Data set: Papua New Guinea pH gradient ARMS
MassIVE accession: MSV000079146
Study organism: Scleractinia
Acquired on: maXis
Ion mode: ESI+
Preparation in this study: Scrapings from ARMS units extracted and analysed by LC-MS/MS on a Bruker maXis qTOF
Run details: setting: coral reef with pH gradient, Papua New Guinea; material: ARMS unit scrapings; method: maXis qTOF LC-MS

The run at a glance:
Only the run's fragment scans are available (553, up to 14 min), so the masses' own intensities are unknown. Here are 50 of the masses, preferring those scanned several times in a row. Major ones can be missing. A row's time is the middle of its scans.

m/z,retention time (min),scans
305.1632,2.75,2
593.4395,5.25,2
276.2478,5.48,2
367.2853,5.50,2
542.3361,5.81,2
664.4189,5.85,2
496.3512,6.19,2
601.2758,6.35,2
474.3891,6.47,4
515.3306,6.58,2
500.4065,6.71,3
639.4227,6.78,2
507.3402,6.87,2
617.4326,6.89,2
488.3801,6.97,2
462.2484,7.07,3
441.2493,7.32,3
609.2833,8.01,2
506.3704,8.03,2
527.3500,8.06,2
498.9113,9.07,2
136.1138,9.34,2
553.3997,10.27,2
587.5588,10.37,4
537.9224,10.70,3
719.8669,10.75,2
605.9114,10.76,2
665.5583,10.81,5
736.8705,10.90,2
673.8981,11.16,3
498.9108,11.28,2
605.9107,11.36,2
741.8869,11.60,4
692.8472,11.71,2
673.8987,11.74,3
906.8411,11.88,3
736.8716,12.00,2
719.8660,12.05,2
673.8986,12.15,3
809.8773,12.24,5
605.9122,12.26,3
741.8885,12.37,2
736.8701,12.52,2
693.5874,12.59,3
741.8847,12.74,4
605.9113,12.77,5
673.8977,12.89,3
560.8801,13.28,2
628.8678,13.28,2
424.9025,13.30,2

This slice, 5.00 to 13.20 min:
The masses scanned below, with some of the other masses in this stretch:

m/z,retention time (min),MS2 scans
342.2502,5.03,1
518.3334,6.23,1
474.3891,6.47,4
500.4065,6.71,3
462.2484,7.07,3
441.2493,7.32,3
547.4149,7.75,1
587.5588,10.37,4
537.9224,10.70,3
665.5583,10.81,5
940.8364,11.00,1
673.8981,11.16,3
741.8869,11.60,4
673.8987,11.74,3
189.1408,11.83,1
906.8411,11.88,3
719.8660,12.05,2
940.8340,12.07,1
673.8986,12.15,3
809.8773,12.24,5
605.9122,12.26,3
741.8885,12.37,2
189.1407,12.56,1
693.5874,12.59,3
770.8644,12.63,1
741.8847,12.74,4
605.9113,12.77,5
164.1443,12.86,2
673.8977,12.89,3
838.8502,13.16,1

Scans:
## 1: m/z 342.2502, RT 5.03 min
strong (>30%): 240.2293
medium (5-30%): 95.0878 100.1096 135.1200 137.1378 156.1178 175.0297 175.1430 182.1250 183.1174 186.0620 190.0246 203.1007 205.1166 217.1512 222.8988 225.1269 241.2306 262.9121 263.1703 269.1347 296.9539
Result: Tentative composition C15H36NO7+. The call may need more than this one scan.

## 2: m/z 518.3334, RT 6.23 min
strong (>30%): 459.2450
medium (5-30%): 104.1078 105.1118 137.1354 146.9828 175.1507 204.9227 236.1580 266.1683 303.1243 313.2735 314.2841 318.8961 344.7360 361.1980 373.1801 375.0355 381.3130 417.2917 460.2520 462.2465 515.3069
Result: Tentative composition C23H52NO9S+. The call may need more than this one scan. Much of the strong signal is not assigned to this ion.

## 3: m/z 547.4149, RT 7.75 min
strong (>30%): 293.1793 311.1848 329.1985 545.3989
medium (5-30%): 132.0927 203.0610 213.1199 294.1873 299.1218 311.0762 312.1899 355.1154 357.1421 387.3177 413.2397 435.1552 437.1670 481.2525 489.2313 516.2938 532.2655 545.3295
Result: Tentative composition C30H60O6P+. This ion alone may not settle the call. Much of the strong signal is not assigned to this ion.

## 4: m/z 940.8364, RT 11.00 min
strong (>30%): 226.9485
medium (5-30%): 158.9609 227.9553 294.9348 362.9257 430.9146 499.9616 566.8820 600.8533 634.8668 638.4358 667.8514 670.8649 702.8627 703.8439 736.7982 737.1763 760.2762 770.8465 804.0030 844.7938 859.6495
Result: Tentative composition C60H110NO6+. Much of the strong signal is not assigned to this ion.

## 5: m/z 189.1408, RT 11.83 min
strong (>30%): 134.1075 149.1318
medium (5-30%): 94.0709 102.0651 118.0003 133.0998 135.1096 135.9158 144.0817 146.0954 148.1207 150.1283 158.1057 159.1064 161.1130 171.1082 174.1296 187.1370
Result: Ion formula C12H17N2+; adduct and structure open. A better scan would help confirm this. (p = 0.92).
Peaks: 133.0998 C10H13+ loss of C2H4N2; 144.0817 C10H10N+ loss of C2H7N; 146.0954 C10H12N+ loss of C2H5N; 149.1318 C11H17+ loss of CN2; 150.1283 C10H16N+ loss of C2HN

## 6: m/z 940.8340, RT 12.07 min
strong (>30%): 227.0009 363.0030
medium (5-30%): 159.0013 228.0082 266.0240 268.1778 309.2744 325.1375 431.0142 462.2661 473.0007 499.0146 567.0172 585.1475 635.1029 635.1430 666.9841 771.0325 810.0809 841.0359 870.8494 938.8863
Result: Tentative composition C60H110NO6+. Much of the strong signal is not assigned to this ion.

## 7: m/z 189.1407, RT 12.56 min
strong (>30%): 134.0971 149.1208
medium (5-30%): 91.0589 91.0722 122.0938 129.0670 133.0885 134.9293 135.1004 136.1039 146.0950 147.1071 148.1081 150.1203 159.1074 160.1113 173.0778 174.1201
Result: Likely formula C12H16N2 ([M+H]+, ion C12H17N2+). A better scan would help confirm this. (p = 0.74).
Peaks: 134.0971 C9H12N+ loss of C3H5N; 146.0950 C10H12N+ loss of C2H5N; 160.1113 C11H14N+ loss of CH3N

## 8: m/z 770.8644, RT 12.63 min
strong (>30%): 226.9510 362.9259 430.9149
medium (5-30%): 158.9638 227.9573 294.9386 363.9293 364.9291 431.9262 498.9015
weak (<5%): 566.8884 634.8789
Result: Reads as salt cluster ion (C11H7O18F6Na10+). (p = 0.90)

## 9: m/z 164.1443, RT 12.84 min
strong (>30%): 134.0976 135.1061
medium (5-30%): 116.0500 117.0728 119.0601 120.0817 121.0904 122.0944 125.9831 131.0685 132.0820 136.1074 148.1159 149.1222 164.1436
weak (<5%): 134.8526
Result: Tentative composition C11H18N+. A better scan would help confirm this. Much of the strong signal is not assigned to this ion.

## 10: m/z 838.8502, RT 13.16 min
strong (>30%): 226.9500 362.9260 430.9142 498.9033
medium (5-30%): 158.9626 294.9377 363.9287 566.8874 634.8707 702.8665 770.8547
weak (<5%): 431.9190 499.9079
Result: Reads as salt cluster ion (C12H8O20F6Na11+). (p = 0.92)

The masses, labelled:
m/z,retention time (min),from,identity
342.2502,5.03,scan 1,tentatively C15H36NO7+
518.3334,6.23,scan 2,tentatively C23H52NO9S+ (the spectrum may be mixed)
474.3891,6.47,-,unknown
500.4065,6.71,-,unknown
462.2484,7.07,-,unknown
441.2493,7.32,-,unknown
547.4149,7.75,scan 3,tentatively C30H60O6P+ (the spectrum may be mixed)
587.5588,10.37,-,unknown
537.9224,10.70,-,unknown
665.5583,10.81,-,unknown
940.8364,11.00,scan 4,tentatively C60H110NO6+ (the spectrum may be mixed)
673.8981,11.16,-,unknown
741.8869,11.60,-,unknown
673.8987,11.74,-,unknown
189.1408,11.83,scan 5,probably C12H17N2+
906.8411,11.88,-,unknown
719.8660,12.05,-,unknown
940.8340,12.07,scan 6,tentatively C60H110NO6+ (the spectrum may be mixed)
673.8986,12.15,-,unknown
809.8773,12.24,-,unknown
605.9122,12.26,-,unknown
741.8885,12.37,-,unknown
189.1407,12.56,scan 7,probably C12H16N2 [M+H]+
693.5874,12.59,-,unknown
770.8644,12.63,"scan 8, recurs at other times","probably a salt cluster ion (perhaps background, or a peak's tail)"
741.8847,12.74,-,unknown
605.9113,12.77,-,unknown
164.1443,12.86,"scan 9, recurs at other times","tentatively C11H18N+ (the spectrum may be mixed) (perhaps background, or a peak's tail)"
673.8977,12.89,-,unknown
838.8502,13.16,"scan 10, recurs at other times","probably a salt cluster ion (perhaps background, or a peak's tail)"